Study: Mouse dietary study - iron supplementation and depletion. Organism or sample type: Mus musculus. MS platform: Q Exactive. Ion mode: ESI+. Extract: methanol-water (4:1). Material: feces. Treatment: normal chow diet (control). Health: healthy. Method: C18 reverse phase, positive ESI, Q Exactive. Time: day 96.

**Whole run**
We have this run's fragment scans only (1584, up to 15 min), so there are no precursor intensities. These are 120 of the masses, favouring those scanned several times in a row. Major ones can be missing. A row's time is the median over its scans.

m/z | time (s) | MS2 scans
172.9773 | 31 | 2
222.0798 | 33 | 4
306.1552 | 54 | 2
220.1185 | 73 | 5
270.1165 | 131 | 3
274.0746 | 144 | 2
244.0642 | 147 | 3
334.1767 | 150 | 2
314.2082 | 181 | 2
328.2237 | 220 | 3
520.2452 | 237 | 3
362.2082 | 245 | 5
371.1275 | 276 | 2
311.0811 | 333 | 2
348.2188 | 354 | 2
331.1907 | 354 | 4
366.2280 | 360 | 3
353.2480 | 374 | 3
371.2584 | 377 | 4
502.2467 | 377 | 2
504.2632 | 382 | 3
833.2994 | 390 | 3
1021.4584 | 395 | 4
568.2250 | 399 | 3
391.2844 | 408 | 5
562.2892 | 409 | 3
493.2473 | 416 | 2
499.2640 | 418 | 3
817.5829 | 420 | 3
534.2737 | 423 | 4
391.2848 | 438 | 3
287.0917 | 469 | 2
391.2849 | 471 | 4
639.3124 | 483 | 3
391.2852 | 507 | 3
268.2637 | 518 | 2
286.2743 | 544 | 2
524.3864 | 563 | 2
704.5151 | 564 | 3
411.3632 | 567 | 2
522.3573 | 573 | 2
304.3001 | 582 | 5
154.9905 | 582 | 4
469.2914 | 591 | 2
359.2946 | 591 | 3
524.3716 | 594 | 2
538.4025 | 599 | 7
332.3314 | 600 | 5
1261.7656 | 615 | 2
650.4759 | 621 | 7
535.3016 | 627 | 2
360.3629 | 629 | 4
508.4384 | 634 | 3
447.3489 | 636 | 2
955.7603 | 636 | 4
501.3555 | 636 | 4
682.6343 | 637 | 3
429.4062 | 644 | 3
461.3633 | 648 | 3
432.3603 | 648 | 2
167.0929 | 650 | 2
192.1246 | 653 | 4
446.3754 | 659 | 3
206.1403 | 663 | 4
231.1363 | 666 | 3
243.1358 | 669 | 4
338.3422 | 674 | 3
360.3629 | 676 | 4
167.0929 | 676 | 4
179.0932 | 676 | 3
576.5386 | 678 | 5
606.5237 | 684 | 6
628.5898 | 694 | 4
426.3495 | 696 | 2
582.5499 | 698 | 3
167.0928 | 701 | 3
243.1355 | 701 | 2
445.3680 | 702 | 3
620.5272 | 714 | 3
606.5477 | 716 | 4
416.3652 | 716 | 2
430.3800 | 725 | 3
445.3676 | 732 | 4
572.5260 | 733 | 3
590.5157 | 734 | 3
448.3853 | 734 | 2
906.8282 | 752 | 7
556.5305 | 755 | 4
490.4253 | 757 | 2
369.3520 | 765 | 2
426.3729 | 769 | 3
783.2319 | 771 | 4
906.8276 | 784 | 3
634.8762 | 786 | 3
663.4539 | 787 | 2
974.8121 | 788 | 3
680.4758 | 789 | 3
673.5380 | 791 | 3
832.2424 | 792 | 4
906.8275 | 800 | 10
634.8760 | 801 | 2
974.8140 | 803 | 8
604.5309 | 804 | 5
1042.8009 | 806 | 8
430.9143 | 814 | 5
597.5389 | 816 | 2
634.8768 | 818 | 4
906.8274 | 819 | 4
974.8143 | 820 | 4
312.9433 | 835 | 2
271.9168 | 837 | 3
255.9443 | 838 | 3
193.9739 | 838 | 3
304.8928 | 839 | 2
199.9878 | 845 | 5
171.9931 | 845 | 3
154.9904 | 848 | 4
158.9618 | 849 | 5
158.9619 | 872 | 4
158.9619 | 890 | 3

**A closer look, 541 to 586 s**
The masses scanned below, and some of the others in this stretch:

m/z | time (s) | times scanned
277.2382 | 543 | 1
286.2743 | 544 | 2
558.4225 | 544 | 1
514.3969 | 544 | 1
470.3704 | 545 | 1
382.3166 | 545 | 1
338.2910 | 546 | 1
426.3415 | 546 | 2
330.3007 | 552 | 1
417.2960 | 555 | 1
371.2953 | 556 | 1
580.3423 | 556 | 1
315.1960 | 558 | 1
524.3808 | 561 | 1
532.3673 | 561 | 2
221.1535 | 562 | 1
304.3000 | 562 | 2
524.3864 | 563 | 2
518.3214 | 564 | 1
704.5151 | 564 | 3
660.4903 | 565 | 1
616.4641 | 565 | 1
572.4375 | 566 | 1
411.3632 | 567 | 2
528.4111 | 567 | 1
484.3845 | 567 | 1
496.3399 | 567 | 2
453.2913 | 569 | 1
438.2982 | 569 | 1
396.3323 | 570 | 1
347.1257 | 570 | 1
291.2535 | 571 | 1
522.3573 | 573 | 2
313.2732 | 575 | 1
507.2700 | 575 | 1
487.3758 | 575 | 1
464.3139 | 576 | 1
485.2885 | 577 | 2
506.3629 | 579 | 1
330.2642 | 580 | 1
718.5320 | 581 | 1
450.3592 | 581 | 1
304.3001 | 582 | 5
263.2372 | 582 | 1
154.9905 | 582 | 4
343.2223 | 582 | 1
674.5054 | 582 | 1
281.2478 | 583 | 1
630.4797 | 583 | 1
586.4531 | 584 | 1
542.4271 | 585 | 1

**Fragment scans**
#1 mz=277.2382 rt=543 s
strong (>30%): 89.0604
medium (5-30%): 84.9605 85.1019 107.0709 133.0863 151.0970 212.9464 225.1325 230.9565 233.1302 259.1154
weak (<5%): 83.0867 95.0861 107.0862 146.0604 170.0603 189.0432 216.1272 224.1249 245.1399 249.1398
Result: Likely 2-[2-(2-nonoxyethoxy)ethoxy]ethanol, CCCCCCCCCOCCOCCOCCO (C15H32O4, [M+H]+). Class: Organooxygen compounds.
Peaks: 85.1019 C6H13+; 107.0709 C4H11O3+; 151.0970 C6H15O4+
Structure candidates for C15H32O4 [M+H]+, most likely first: 2-[2-(2-nonoxyethoxy)ethoxy]ethanol, CCCCCCCCCOCCOCCOCCO: 72%; 2-[2-[2-(2-methyloctoxy)ethoxy]ethoxy]ethanol, CCCCCCC(C)COCCOCCOCCO: 3%; other: 25%

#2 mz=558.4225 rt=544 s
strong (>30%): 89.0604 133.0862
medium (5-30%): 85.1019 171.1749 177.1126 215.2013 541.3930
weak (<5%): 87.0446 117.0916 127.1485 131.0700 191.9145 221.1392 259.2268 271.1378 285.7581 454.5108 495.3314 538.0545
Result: Tentatively CCCCCCCCCOCCOCCOCCOCCOCCOCCOCCOCCOCCO (C27H56O10, [M+NH4]+). Class: Organooxygen compounds.
Peaks: 85.1019 C6H13+; 89.0604 C4H9O2+; 117.0916 C6H13O2+; 127.1485 C9H19+; 133.0862 C6H13O3+; 171.1749 C11H23O+; 177.1126 C8H17O4+; 215.2013 C13H27O2+; 259.2268 C15H31O3+
Structure candidates for C27H56O10 [M+NH4]+, most likely first: CCCCCCCCCOCCOCCOCCOCCOCCOCCOCCOCCOCCO: 70%; other: 30%

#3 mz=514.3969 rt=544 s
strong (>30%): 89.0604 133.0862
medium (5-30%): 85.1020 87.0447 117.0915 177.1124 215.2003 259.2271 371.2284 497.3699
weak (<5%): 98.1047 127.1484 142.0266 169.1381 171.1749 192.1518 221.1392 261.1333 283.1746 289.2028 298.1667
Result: Tentatively CCCCCCCCCOCCOCCOCCOCCOCCOCCOCCOCCO (C25H52O9, [M+NH4]+). Class: Organooxygen compounds.
Peaks: 85.1020 C6H13+; 87.0447 C4H7O2+; 89.0604 C4H9O2+; 117.0915 C6H13O2+; 133.0862 C6H13O3+; 177.1124 C8H17O4+; 215.2003 C13H27O2+; 259.2271 C15H31O3+; 371.2284 C16H35O9+; 497.3699 C25H53O9+ (NH3 lost)
Structure candidates for C25H52O9 [M+NH4]+, most likely first: CCCCCCCCCOCCOCCOCCOCCOCCOCCOCCOCCO: 65%; other: 35%

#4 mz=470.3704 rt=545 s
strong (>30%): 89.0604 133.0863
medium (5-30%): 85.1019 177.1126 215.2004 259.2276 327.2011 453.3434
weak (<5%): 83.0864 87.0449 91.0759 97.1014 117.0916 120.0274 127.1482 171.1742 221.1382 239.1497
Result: Tentatively CCCCCCCCCOCCOCCOCCOCCOCCOCCOCCO (C23H48O8, [M+NH4]+). Class: Organooxygen compounds.
Peaks: 85.1019 C6H13+; 87.0449 C4H7O2+; 89.0604 C4H9O2+; 117.0916 C6H13O2+; 133.0863 C6H13O3+; 171.1742 C11H23O+; 177.1126 C8H17O4+; 215.2004 C13H27O2+; 327.2011 C14H31O8+; 453.3434 C23H49O8+ (NH3 lost)
Structure candidates for C23H48O8 [M+NH4]+, most likely first: CCCCCCCCCOCCOCCOCCOCCOCCOCCOCCO: 62%; other: 38%

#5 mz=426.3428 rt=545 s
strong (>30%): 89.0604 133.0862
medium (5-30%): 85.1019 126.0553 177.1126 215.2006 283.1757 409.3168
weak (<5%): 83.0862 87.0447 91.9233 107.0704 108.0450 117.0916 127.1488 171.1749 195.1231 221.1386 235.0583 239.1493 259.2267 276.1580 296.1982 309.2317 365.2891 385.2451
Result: Tentatively CCCCCCCCCOCCOCCOCCOCCOCCOCCO (C21H44O7, [M+NH4]+). Class: Organooxygen compounds.
Peaks: 85.1019 C6H13+; 89.0604 C4H9O2+; 133.0862 C6H13O3+; 171.1749 C11H23O+; 177.1126 C8H17O4+; 215.2006 C13H27O2+; 283.1757 C12H27O7+; 409.3168 C21H45O7+ (NH3 lost)
Structure candidates for C21H44O7 [M+NH4]+, most likely first: CCCCCCCCCOCCOCCOCCOCCOCCOCCO: 66%; other: 34%

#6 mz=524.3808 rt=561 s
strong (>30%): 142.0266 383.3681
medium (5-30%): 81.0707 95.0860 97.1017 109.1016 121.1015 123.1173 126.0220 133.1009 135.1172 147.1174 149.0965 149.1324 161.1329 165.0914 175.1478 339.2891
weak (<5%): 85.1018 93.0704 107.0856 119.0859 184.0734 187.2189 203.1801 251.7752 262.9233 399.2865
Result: Fragments with one fitting formula: 161.1329 C12H17+, 149.1324 C11H17+, 149.0965 C10H13O+, 147.1174 C11H15+, 135.1172 C10H15+, 133.1009 C10H13+, 123.1173 C9H15+, 121.1015 C9H13+, 109.1016 C8H13+, 97.1017 C7H13+, 95.0860 C7H11+, 81.0707 C6H9+.

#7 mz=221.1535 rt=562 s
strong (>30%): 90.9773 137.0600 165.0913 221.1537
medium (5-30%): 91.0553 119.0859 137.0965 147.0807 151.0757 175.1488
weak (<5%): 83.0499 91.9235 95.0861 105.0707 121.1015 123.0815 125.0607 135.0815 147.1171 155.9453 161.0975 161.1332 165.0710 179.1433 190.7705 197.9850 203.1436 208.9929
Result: Tentatively 2,6-Di-tert-butyl-1,4-benzoquinone, CC(C)(C)C1=CC(=O)C=C(C(C)(C)C)C1=O (C14H20O2, [M+H]+).
Peaks: 91.0553 C7H7+; 105.0707 C8H9+; 119.0859 C9H11+; 137.0600 C8H9O2+ (C6H12 lost); 137.0965 C9H13O+ (C5H8O lost); 147.0807 C10H11O+ (C4H10O lost); 151.0757 C9H11O2+ (C5H10 lost); 165.0913 C10H13O2+ (C4H8 lost); 175.1488 C13H19+ (CH2O2 lost); 221.1537 C14H21O2+ precursor
Structure candidates for C14H20O2 [M+H]+, most likely first: 2,6-Di-tert-butyl-1,4-benzoquinone, CC(C)(C)C1=CC(=O)C=C(C(C)(C)C)C1=O: 63%; CC(C)(C)C1=CC(=O)C(C(C)(C)C)=CC1=O: 7%; 2,2,5,7,8-Pentamethyl-6-chromanol, Cc1c(C)c2c(c(C)c1O)CCC(C)(C)O2: 6%; 2,6-di(butan-2-yl)cyclohexa-2,5-diene-1,4-dione, CCC(C)C1=CC(=O)C=C(C(C)CC)C1=O: 4%; other: 20%

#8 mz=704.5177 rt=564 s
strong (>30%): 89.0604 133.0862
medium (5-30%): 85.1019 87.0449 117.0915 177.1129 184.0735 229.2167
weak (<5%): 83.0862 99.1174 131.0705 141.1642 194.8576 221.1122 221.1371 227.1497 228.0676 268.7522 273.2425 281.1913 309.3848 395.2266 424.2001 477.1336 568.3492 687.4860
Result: [M+NH4]+ of C34H70O13; a weak lead is CCCCCCCCCCOCCOCCOCCOCCOCCOCCOCCOCCOCCOCCOCCOCCO or something close to it. Class: Organooxygen compounds.
Peaks: 83.0862 C6H11+; 85.1019 C6H13+; 87.0449 C4H7O2+; 89.0604 C4H9O2+; 117.0915 C6H13O2+; 133.0862 C6H13O3+; 177.1129 C8H17O4+; 229.2167 C14H29O2+

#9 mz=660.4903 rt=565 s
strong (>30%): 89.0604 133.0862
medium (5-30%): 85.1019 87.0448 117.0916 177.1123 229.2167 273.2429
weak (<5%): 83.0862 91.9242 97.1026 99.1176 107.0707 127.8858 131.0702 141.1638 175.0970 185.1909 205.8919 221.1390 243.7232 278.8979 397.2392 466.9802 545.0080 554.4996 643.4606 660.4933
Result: [M+NH4]+ of C32H66O12; a weak lead is CCCCCCCCCCOCCOCCOCCOCCOCCOCCOCCOCCOCCOCCOCCO or something close to it. Class: Organooxygen compounds.
Peaks: 85.1019 C6H13+; 87.0448 C4H7O2+; 89.0604 C4H9O2+; 117.0916 C6H13O2+; 133.0862 C6H13O3+; 177.1123 C8H17O4+; 229.2167 C14H29O2+; 273.2429 C16H33O3+; 660.4933 C32H70NO12+ precursor

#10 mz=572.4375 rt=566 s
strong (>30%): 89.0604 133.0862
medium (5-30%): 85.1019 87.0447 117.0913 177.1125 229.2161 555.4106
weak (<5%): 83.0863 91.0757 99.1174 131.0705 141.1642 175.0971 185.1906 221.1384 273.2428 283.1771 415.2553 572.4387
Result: [M+NH4]+ of C28H58O10; a weak lead is CCCCCCCCCCOCCOCCOCCOCCOCCOCCOCCOCCOCCO or something close to it. Class: Organooxygen compounds.
Peaks: 85.1019 C6H13+; 87.0447 C4H7O2+; 89.0604 C4H9O2+; 117.0913 C6H13O2+; 133.0862 C6H13O3+; 177.1125 C8H17O4+; 185.1906 C12H25O+; 229.2161 C14H29O2+; 273.2428 C16H33O3+; 555.4106 C28H59O10+ (NH3 lost); 572.4387 C28H62NO10+ precursor

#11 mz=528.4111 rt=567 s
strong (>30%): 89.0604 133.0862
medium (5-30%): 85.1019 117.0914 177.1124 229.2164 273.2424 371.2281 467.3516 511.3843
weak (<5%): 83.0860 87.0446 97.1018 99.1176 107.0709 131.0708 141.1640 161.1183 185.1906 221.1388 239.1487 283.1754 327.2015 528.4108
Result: [M+NH4]+ of C26H54O9; a weak lead is CCCCCCCCCCOCCOCCOCCOCCOCCOCCOCCOCCO or something close to it. Class: Organooxygen compounds.
Peaks: 85.1019 C6H13+; 87.0446 C4H7O2+; 89.0604 C4H9O2+; 117.0914 C6H13O2+; 133.0862 C6H13O3+; 141.1640 C10H21+; 177.1124 C8H17O4+; 229.2164 C14H29O2+; 273.2424 C16H33O3+; 371.2281 C16H35O9+; 511.3843 C26H55O9+ (NH3 lost); 528.4108 C26H58NO9+ precursor

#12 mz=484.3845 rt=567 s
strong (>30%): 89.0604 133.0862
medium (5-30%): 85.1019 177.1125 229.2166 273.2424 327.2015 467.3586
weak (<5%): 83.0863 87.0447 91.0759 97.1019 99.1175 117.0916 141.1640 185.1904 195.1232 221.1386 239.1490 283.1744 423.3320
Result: [M+NH4]+ of C24H50O8; a weak lead is CCCCCCCCCCOCCOCCOCCOCCOCCOCCOCCO or something close to it. Class: Organooxygen compounds.
Peaks: 85.1019 C6H13+; 87.0447 C4H7O2+; 89.0604 C4H9O2+; 117.0916 C6H13O2+; 133.0862 C6H13O3+; 177.1125 C8H17O4+; 185.1904 C12H25O+; 229.2166 C14H29O2+; 327.2015 C14H31O8+; 467.3586 C24H51O8+ (NH3 lost)

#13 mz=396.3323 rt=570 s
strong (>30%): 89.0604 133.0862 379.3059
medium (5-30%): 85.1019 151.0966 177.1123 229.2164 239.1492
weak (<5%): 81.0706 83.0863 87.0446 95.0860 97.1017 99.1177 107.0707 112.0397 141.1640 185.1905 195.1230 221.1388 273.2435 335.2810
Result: [M+NH4]+ of C20H42O6; a weak lead is 2-[2-[2-[2-(2-decoxyethoxy)ethoxy]ethoxy]ethoxy]ethanol, CCCCCCCCCCOCCOCCOCCOCCOCCO or something close to it. Class: Organooxygen compounds.
Peaks: 85.1019 C6H13+; 89.0604 C4H9O2+; 133.0862 C6H13O3+; 151.0966 C6H15O4+; 177.1123 C8H17O4+; 239.1492 C10H23O6+; 379.3059 C20H43O6+ (NH3 lost)

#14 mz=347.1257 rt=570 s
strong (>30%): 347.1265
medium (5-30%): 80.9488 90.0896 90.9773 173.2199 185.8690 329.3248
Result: Ion formula probably C20H20NaO4+.

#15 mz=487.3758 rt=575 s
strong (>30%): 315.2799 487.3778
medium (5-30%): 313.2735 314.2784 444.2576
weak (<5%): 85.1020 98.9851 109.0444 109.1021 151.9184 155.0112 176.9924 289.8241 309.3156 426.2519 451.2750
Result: Fragments with one fitting formula: 109.1021 C8H13+, 85.1020 C6H13+.

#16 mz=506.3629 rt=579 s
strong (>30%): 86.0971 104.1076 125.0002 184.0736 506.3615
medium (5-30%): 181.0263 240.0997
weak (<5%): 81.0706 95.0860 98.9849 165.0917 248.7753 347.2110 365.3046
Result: A weak lead: LPC O-18:2, C26H52NO6P, [M+H]+.
Peaks: 86.0971 C5H12N+; 104.1076 C5H14NO+; 125.0002 C2H6O4P+; 181.0263 C5H10O5P+; 184.0736 C5H15NO4P+; 240.0997 C8H19NO5P+; 506.3615 C26H53NO6P+ precursor

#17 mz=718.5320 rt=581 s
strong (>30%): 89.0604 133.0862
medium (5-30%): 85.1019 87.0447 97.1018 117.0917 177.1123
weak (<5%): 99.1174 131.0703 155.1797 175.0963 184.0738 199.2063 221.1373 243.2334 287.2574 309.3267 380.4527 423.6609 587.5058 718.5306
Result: [M+NH4]+ of C35H72O13; a weak lead is CCCCCCCCCCCOCCOCCOCCOCCOCCOCCOCCOCCOCCOCCOCCOCCO or something close to it. Class: Organooxygen compounds.
Peaks: 85.1019 C6H13+; 87.0447 C4H7O2+; 89.0604 C4H9O2+; 97.1018 C7H13+; 99.1174 C7H15+; 117.0917 C6H13O2+; 133.0862 C6H13O3+; 177.1123 C8H17O4+; 243.2334 C15H31O2+; 718.5306 C35H76NO13+ precursor

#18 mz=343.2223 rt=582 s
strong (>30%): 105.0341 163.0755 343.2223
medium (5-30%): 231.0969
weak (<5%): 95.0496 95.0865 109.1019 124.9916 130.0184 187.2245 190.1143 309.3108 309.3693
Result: Tentative formulas, best first: C17H31N2O5+, score 0.34.

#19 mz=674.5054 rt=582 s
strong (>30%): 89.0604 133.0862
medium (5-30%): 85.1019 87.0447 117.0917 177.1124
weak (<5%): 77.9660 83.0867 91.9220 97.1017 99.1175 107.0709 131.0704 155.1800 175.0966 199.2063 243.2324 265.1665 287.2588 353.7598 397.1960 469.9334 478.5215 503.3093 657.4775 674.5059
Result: [M+NH4]+ of C33H68O12; a weak lead is CCCCCCCCCCCOCCOCCOCCOCCOCCOCCOCCOCCOCCOCCOCCO or something close to it. Class: Organooxygen compounds.
Peaks: 85.1019 C6H13+; 87.0447 C4H7O2+; 89.0604 C4H9O2+; 117.0917 C6H13O2+; 133.0862 C6H13O3+; 177.1124 C8H17O4+; 243.2324 C15H31O2+; 674.5059 C33H72NO12+ precursor

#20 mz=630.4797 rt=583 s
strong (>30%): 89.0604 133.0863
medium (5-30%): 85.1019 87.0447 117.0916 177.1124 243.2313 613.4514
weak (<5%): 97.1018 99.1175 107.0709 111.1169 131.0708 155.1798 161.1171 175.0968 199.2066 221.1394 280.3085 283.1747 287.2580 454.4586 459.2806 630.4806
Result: [M+NH4]+ of C31H64O11; a weak lead is CCCCCCCCCCCOCCOCCOCCOCCOCCOCCOCCOCCOCCOCCO or something close to it. Class: Organooxygen compounds.
Peaks: 85.1019 C6H13+; 87.0447 C4H7O2+; 89.0604 C4H9O2+; 117.0916 C6H13O2+; 133.0863 C6H13O3+; 177.1124 C8H17O4+; 613.4514 C31H65O11+ (NH3 lost); 630.4806 C31H68NO11+ precursor

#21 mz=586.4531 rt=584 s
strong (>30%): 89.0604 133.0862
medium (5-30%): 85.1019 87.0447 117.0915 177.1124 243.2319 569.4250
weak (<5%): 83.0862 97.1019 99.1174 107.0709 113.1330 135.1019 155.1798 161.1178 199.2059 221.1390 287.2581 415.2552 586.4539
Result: [M+NH4]+ of C29H60O10; probably CCCCCCCCCCCOCCOCCOCCOCCOCCOCCOCCOCCOCCO or a near isomer. Class: Organooxygen compounds.
Peaks: 85.1019 C6H13+; 87.0447 C4H7O2+; 89.0604 C4H9O2+; 117.0915 C6H13O2+; 133.0862 C6H13O3+; 177.1124 C8H17O4+; 243.2319 C15H31O2+; 287.2581 C17H35O3+; 569.4250 C29H61O10+ (NH3 lost); 586.4539 C29H64NO10+ precursor

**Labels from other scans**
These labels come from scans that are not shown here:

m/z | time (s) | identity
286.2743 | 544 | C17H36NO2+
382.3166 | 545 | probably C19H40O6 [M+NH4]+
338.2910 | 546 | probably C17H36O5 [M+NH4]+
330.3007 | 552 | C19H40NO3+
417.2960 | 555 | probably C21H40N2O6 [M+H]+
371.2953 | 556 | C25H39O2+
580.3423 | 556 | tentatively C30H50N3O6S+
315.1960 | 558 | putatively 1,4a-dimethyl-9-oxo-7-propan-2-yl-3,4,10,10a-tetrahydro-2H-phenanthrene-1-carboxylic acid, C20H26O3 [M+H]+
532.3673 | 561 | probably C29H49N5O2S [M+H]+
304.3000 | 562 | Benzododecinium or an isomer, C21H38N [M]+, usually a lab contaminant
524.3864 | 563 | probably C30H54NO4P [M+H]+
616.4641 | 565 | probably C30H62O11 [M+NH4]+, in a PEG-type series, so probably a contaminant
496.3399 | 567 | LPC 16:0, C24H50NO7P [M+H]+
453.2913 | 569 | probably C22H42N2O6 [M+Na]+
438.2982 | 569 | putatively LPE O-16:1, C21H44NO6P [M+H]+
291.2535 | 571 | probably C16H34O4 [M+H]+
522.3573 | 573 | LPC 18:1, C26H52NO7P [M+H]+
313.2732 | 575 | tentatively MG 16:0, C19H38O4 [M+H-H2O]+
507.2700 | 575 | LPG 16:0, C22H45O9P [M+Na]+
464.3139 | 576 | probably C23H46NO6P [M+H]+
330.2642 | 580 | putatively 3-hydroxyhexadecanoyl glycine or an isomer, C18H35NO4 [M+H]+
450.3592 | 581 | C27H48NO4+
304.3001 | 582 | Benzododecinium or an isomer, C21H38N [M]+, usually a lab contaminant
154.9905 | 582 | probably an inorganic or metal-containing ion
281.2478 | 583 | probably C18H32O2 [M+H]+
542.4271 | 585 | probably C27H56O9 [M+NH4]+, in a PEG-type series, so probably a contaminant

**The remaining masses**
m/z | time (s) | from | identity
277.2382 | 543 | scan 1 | likely 2-[2-(2-nonoxyethoxy)ethoxy]ethanol, C15H32O4 [M+H]+, usually a lab contaminant
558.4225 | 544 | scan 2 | tentatively CCCCCCCCCOCCOCCOCCOCCOCCOCCOCCOCCOCCO, C27H56O10 [M+NH4]+, usually a lab contaminant
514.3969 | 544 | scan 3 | tentatively CCCCCCCCCOCCOCCOCCOCCOCCOCCOCCOCCO, C25H52O9 [M+NH4]+, usually a lab contaminant
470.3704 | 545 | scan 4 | tentatively CCCCCCCCCOCCOCCOCCOCCOCCOCCOCCO, C23H48O8 [M+NH4]+, usually a lab contaminant
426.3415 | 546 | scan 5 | tentatively CCCCCCCCCOCCOCCOCCOCCOCCOCCO, C21H44O7 [M+NH4]+, usually a lab contaminant
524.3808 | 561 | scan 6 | unassigned
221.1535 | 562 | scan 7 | tentatively 2,6-Di-tert-butyl-1,4-benzoquinone, C14H20O2 [M+H]+, usually a lab contaminant
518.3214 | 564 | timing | probably [M+Na]+ of the molecule that gives 496.3399 (LPC 16:0)
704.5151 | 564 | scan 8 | tentatively CCCCCCCCCCOCCOCCOCCOCCOCCOCCOCCOCCOCCOCCOCCOCCO or an isomer, C34H70O13 [M+NH4]+, usually a lab contaminant
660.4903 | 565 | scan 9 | tentatively CCCCCCCCCCOCCOCCOCCOCCOCCOCCOCCOCCOCCOCCOCCO or an isomer, C32H66O12 [M+NH4]+, usually a lab contaminant
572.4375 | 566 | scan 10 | tentatively CCCCCCCCCCOCCOCCOCCOCCOCCOCCOCCOCCOCCO or an isomer, C28H58O10 [M+NH4]+, usually a lab contaminant
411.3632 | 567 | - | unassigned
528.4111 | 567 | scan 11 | tentatively CCCCCCCCCCOCCOCCOCCOCCOCCOCCOCCOCCO or an isomer, C26H54O9 [M+NH4]+, usually a lab contaminant
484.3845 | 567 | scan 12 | tentatively CCCCCCCCCCOCCOCCOCCOCCOCCOCCOCCO or an isomer, C24H50O8 [M+NH4]+, usually a lab contaminant
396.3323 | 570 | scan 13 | tentatively 2-[2-[2-[2-(2-decoxyethoxy)ethoxy]ethoxy]ethoxy]ethanol or an isomer, C20H42O6 [M+NH4]+, usually a lab contaminant
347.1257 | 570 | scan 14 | tentatively C20H20NaO4+
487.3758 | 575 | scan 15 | unassigned
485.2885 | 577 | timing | probably [M+H]+ of the molecule that gives 507.2700 (LPG 16:0)
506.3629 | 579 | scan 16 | tentatively LPC O-18:2, C26H52NO6P [M+H]+
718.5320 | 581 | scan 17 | tentatively CCCCCCCCCCCOCCOCCOCCOCCOCCOCCOCCOCCOCCOCCOCCOCCO or an isomer, C35H72O13 [M+NH4]+, usually a lab contaminant
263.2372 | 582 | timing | probably [M+H-H2O]+ of the molecule that gives 281.2478 (C18H32O2)
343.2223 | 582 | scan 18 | unassigned
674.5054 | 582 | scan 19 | tentatively CCCCCCCCCCCOCCOCCOCCOCCOCCOCCOCCOCCOCCOCCOCCO or an isomer, C33H68O12 [M+NH4]+, usually a lab contaminant
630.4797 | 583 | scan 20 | tentatively CCCCCCCCCCCOCCOCCOCCOCCOCCOCCOCCOCCOCCOCCO or an isomer, C31H64O11 [M+NH4]+, usually a lab contaminant
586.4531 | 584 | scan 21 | likely CCCCCCCCCCCOCCOCCOCCOCCOCCOCCOCCOCCOCCO or an isomer, C29H60O10 [M+NH4]+, usually a lab contaminant

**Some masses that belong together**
- At 567 s, 2 masses probably come from one molecule, LPC 16:0 (C24H50NO7P): 496.3399 [M+H]+ and 518.3214 [M+Na]+.
- At 575 s, 2 masses probably come from one molecule, LPG 16:0 (C22H45O9P): 507.2700 [M+Na]+ and 485.2885 [M+H]+.
- At 583 s, 2 masses probably come from one molecule, C18H32O2: 281.2478 [M+H]+ and 263.2372 [M+H-H2O]+.